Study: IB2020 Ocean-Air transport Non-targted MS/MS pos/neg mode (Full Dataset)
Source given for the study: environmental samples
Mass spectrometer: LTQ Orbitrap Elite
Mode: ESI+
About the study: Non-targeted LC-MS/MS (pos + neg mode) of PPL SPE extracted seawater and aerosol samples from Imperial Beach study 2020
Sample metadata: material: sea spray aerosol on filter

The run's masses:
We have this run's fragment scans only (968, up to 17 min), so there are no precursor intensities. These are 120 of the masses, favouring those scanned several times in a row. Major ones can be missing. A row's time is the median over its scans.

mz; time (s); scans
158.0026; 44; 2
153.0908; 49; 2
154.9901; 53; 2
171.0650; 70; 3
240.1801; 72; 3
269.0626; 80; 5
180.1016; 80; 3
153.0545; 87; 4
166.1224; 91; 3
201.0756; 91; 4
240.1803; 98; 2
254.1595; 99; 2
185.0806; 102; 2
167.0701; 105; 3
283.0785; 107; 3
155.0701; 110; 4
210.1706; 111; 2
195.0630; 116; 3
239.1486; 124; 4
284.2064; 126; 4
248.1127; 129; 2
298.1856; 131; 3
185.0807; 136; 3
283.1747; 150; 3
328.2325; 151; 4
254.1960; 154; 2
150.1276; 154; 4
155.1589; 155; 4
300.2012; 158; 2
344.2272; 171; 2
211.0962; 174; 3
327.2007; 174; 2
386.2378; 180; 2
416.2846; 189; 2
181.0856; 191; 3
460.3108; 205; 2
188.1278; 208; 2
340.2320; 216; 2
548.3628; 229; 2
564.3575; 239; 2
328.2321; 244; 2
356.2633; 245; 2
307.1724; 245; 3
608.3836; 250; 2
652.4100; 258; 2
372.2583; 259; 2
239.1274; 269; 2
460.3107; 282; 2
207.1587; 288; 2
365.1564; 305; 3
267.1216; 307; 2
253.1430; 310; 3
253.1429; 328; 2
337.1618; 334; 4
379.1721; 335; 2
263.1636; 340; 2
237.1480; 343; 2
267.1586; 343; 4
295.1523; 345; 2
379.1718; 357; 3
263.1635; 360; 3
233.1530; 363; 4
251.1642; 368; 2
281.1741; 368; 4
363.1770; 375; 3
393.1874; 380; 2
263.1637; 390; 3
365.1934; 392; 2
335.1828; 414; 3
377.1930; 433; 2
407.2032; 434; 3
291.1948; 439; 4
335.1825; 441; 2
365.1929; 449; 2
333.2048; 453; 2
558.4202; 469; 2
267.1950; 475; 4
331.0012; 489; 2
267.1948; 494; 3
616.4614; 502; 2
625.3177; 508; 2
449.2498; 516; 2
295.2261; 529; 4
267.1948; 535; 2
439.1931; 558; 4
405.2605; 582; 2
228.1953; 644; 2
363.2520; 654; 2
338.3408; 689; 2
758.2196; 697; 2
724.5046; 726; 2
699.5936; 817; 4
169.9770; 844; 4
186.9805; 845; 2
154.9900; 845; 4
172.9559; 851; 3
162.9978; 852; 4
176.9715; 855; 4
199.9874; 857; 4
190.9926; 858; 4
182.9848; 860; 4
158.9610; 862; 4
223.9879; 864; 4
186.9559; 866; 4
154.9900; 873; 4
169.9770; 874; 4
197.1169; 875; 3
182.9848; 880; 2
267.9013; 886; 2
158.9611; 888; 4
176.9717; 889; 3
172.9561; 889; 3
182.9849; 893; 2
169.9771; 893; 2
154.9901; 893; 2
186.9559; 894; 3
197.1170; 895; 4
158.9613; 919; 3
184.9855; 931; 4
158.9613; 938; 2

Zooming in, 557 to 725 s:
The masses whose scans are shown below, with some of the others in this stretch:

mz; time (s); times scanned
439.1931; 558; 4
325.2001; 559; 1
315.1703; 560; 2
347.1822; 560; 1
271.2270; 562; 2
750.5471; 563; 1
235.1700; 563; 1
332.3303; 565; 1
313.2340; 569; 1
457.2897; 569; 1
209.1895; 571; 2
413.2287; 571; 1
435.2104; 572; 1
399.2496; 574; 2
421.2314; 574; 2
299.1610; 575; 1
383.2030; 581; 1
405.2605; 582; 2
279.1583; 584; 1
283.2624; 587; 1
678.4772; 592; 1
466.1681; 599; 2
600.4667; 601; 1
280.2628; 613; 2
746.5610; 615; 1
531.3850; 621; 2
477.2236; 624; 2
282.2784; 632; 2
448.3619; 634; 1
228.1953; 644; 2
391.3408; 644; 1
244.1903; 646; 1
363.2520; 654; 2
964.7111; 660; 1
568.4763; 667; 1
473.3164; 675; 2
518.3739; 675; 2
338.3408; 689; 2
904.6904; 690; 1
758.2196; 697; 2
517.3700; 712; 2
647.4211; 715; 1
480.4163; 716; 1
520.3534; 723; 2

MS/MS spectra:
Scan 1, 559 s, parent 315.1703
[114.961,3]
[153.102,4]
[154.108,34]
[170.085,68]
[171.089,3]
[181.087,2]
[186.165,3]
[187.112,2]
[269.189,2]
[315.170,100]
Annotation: By mass alone: 154.108 C6H12N5+, 153.102 C8H13N2O+.

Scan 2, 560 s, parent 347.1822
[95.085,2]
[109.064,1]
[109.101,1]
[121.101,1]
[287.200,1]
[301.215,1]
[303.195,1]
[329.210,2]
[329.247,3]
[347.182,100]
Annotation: Best ion formula, uncertain: C18H28NaO5+. A better scan would help confirm this.
Ranked candidates for C18H28O5 [M+Na]+: Hymeglusin, CC(=CC(=O)O)C=C(C)CC(C)CCCCC1OC(=O)C1CO (0.22); none of these (0.78)
Assigned peaks: 95.085 = C7H11+; 109.064 = C7H9O+; 109.101 = C8H13+; 121.101 = C9H13+; 347.182 = C18H28NaO5+ precursor

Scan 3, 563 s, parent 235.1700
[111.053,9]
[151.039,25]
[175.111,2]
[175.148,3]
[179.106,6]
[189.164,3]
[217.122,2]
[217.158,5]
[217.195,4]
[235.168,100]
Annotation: Neutral losses: H2O to 217.158, CH2O2 to 189.164, C4H8 to 179.106, C2H4O2 to 175.148.

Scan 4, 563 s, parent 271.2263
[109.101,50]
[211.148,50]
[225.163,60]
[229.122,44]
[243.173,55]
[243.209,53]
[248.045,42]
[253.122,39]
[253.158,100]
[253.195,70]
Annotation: Best ion formula, uncertain: C16H31O3+. A better scan would help confirm this.

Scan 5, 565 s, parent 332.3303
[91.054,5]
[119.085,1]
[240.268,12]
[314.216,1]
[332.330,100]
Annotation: [M]+ of C23H42N; probably Benzyl-dimethyl-tetradecylammonium, CCCCCCCCCCCCCC[N+](C)(C)Cc1ccccc1 or a near isomer. Class: Benzene and substituted derivatives.
Ranked candidates for C23H42N [M]+: Benzyl-dimethyl-tetradecylammonium, CCCCCCCCCCCCCC[N+](C)(C)Cc1ccccc1 (0.48); benzyl-dimethyl-tetradecan-3-ylazanium, CCCCCCCCCCCC(CC)[N+](C)(C)Cc1ccccc1 (0.04); benzyl-dodecyl-diethylazanium, CCCCCCCCCCCC[N+](CC)(CC)Cc1ccccc1 (0.03); none of these (0.45)
Assigned peaks: 91.054 = C7H7+; 119.085 = C9H11+; 240.268 = C16H34N+ loss of C7H8; 332.330 = C23H42N+ precursor

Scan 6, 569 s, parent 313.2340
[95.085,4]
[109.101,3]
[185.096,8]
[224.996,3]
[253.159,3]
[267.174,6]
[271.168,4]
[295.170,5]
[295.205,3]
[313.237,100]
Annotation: By mass alone: 109.101 C8H13+, 95.085 C7H11+.

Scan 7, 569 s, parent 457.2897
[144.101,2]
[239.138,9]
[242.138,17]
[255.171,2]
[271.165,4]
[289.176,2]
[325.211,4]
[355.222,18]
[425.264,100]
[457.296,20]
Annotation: Best ion formula, uncertain: C23H41N2O7+.
Assigned peaks: 239.138 = C12H19N2O3+; 242.138 = C12H20NO4+; 271.165 = C13H23N2O4+; 355.222 = C18H31N2O5+; 425.264 = C22H37N2O6+ loss of CH4O

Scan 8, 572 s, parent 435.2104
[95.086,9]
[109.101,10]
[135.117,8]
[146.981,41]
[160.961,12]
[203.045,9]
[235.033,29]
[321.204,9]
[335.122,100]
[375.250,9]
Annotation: Tentatively bis(2-butoxyethyl) 2-(4-oxobutoxy)ethyl phosphate, CCCCOCCOP(=O)(OCCOCCCC)OCCOCCCC=O (C18H37O8P, [M+Na]+). Class: Organic phosphoric acids and derivatives.
Ranked candidates for C18H37O8P [M+Na]+: bis(2-butoxyethyl) 2-(4-oxobutoxy)ethyl phosphate, CCCCOCCOP(=O)(OCCOCCCC)OCCOCCCC=O (0.67); none of these (0.33)
Assigned peaks: 95.086 = C7H11+; 109.101 = C8H13+; 135.117 = C10H15+; 146.981 = C2H5NaO4P+; 160.961 = C2H3NaO5P+; 235.033 = C6H13NaO6P+; 335.122 = C12H25NaO7P+

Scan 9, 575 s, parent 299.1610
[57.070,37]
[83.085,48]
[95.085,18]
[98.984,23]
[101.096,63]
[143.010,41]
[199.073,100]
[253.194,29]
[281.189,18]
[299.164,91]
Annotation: [M+H]+ of C12H27O6P; probably Bis(2-butoxyethyl) hydrogen phosphate, CCCCOCCOP(=O)(O)OCCOCCCC or a near isomer. Class: Organic phosphoric acids and derivatives.
Ranked candidates for C12H27O6P [M+H]+: Bis(2-butoxyethyl) hydrogen phosphate, CCCCOCCOP(=O)(O)OCCOCCCC (0.29); none of these (0.71)
Assigned peaks: 57.070 = C4H9+; 83.085 = C6H11+; 95.085 = C7H11+; 98.984 = H4O4P+; 101.096 = C6H13O+; 143.010 = C2H8O5P+; 199.073 = C6H16O5P+; 299.164 = C12H28O6P+ precursor

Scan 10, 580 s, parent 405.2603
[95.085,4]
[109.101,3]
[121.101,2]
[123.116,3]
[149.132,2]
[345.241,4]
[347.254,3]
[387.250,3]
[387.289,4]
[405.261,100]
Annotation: Best ion formula, uncertain: C22H38NaO5+. A better scan would help confirm this.
Ranked candidates for C22H38O5 [M+Na]+: misoprostol, CCCCC(C)(O)CC=CC1C(O)CC(=O)C1CCCCCCC(=O)OC (0.21); none of these (0.79)
Assigned peaks: 95.085 = C7H11+; 109.101 = C8H13+; 121.101 = C9H13+; 123.116 = C9H15+; 149.132 = C11H17+; 345.241 = C22H33O3+; 347.254 = C20H36NaO3+ loss of C2H2O2; 405.261 = C22H38NaO5+ precursor

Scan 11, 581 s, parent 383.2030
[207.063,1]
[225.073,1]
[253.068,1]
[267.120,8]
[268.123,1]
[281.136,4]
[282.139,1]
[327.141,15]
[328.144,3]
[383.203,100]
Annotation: [M+Na]+ of C18H32O7, probably Tributyl citrate, CCCCOC(=O)CC(O)(CC(=O)OCCCC)C(=O)OCCCC. Class: Carboxylic acids and derivatives.
Ranked candidates for C18H32O7 [M+Na]+: Tributyl citrate, CCCCOC(=O)CC(O)(CC(=O)OCCCC)C(=O)OCCCC (0.86); tris(2-methylpropyl) 2-hydroxypropane-1,2,3-tricarboxylate, CC(C)COC(=O)CC(O)(CC(=O)OCC(C)C)C(=O)OCC(C)C (0.06); none of these (0.08)
Assigned peaks: 207.063 = C9H12NaO4+; 253.068 = C10H14NaO6+; 267.120 = C12H20NaO5+; 281.136 = C13H22NaO5+; 327.141 = C14H24NaO7+ loss of C4H8; 383.203 = C18H32NaO7+ precursor

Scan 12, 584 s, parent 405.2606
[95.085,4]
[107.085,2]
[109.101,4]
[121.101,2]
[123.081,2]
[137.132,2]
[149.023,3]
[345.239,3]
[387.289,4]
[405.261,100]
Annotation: Best ion formula, uncertain: C22H38NaO5+. Another ion of the same compound would help confirm this.
Assigned peaks: 95.085 = C7H11+; 107.085 = C8H11+; 109.101 = C8H13+; 121.101 = C9H13+; 123.081 = C8H11O+; 137.132 = C10H17+; 149.023 = C8H5O3+; 345.239 = C20H34NaO3+ loss of C2H4O2; 405.261 = C22H38NaO5+ precursor

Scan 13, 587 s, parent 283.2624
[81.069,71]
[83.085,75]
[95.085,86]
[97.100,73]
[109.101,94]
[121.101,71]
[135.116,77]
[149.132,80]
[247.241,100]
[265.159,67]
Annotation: C18H35O2+; most likely C18H34O2 as [M+H]+. No structure assigned.
Assigned peaks: 81.069 = C6H9+; 83.085 = C6H11+; 95.085 = C7H11+; 97.100 = C7H13+; 109.101 = C8H13+; 121.101 = C9H13+; 135.116 = C10H15+; 149.132 = C11H17+; 247.241 = C18H31+ loss of 2 H2O

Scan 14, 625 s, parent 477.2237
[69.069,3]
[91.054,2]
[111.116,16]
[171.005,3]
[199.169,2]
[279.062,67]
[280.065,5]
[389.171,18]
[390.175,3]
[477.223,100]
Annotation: [M+Na]+ of C27H34O6; a weak lead is CC(C)C(=O)OCC(C)(C)C(OC(=O)c1ccccc1C(=O)OCc1ccccc1)C(C)C or something close to it. Class: Benzene and substituted derivatives.
Assigned peaks: 69.069 = C5H9+; 111.116 = C8H15+; 279.062 = C15H12NaO4+; 389.171 = C23H26NaO4+ loss of C4H8O2; 477.223 = C27H34NaO6+ precursor

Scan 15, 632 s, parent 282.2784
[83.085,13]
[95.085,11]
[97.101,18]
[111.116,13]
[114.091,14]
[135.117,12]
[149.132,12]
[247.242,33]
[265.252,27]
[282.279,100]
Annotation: Tentatively the lipid FA 18:1 amide (C18H35NO, [M+H]+).
Assigned peaks: 83.085 = C6H11+; 95.085 = C7H11+; 97.101 = C7H13+; 111.116 = C8H15+; 114.091 = C6H12NO+; 135.117 = C10H15+; 149.132 = C11H17+; 247.242 = C18H31+ loss of H2O + NH3; 265.252 = C18H33O+ loss of NH3; 282.279 = C18H36NO+ precursor

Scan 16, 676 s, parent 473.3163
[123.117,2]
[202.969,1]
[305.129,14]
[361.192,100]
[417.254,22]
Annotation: Best ion formula, uncertain: C29H46O3P+. Class: Benzene and substituted derivatives.
Assigned peaks: 305.129 = C17H22O3P+; 361.192 = C21H30O3P+; 417.254 = C25H38O3P+ loss of C4H8

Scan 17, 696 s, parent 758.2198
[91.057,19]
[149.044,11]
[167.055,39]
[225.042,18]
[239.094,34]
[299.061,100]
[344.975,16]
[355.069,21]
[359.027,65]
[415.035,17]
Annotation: Likely siloxane background ion.

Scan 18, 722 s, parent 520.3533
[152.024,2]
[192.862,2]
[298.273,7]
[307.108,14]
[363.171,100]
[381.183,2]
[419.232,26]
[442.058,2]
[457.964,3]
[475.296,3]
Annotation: Tentatively bis(2,4-ditert-butylphenyl) ethyl phosphate, CCOP(=O)(Oc1ccc(C(C)(C)C)cc1C(C)(C)C)Oc1ccc(C(C)(C)C)cc1C(C)(C)C (C30H47O4P, [M+NH4]+).
Ranked candidates for C30H47O4P [M+NH4]+: bis(2,4-ditert-butylphenyl) ethyl phosphate, CCOP(=O)(Oc1ccc(C(C)(C)C)cc1C(C)(C)C)Oc1ccc(C(C)(C)C)cc1C(C)(C)C (0.62); none of these (0.38)
Assigned peaks: 307.108 = C16H20O4P+; 363.171 = C20H28O4P+; 419.232 = C24H36O4P+

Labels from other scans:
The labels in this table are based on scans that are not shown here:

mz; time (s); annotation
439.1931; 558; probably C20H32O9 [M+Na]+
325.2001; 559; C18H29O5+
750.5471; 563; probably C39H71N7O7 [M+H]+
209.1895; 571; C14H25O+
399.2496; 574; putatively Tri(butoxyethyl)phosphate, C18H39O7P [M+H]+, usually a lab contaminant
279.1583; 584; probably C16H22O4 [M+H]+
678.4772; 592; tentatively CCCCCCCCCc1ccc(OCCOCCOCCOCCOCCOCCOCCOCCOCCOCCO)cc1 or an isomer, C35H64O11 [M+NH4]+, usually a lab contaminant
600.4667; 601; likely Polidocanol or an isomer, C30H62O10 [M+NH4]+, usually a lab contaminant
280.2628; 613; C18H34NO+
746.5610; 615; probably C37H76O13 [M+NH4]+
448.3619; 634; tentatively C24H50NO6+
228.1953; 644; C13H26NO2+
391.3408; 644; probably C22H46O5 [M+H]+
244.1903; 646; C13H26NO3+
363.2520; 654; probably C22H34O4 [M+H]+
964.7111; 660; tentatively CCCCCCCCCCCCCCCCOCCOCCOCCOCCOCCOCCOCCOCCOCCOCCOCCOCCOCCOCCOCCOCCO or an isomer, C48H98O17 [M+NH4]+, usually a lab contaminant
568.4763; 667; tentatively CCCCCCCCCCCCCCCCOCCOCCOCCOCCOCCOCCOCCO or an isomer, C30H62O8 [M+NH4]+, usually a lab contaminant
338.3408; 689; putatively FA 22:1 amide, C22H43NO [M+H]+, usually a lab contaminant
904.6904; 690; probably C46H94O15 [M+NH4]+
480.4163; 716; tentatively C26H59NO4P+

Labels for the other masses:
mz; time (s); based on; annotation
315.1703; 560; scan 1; unknown
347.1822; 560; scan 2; tentatively C18H28NaO5+
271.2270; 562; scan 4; tentatively C16H31O3+
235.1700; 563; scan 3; unknown
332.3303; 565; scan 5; likely Benzyl-dimethyl-tetradecylammonium or an isomer, C23H42N [M]+, usually a lab contaminant
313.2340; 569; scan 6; unknown
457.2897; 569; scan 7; tentatively C23H41N2O7+
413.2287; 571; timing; probably [M+H]+ of the molecule that gives 435.2104 (C18H37O8P), usually a lab contaminant
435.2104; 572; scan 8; tentatively bis(2-butoxyethyl) 2-(4-oxobutoxy)ethyl phosphate, C18H37O8P [M+Na]+, usually a lab contaminant
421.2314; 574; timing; probably [M+Na]+ of the molecule that gives 399.2496 (putatively Tri(butoxyethyl)phosphate), usually a lab contaminant
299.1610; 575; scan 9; likely Bis(2-butoxyethyl) hydrogen phosphate or an isomer, C12H27O6P [M+H]+, usually a lab contaminant
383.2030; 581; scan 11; likely Tributyl citrate, C18H32O7 [M+Na]+, usually a lab contaminant
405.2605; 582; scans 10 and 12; tentatively C22H38NaO5+
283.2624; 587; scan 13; probably C18H34O2 [M+H]+
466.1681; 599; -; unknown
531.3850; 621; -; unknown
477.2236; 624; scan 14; tentatively CC(C)C(=O)OCC(C)(C)C(OC(=O)c1ccccc1C(=O)OCc1ccccc1)C(C)C or an isomer, C27H34O6 [M+Na]+, usually a lab contaminant
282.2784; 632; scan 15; tentatively FA 18:1 amide, C18H35NO [M+H]+, usually a lab contaminant
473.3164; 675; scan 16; tentatively C29H46O3P+
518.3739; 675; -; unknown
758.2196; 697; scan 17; probably a siloxane background ion
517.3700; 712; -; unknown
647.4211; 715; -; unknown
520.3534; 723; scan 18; tentatively bis(2,4-ditert-butylphenyl) ethyl phosphate, C30H47O4P [M+NH4]+, usually a lab contaminant

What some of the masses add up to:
- At 572 s, 2 masses probably come from one molecule, tentatively bis(2-butoxyethyl) 2-(4-oxobutoxy)ethyl phosphate (C18H37O8P), usually a lab contaminant: 435.2104 [M+Na]+ and 413.2287 [M+H]+.
- At 574 s, 2 masses probably come from one molecule, putatively Tri(butoxyethyl)phosphate (C18H39O7P), usually a lab contaminant: 399.2496 [M+H]+ and 421.2314 [M+Na]+.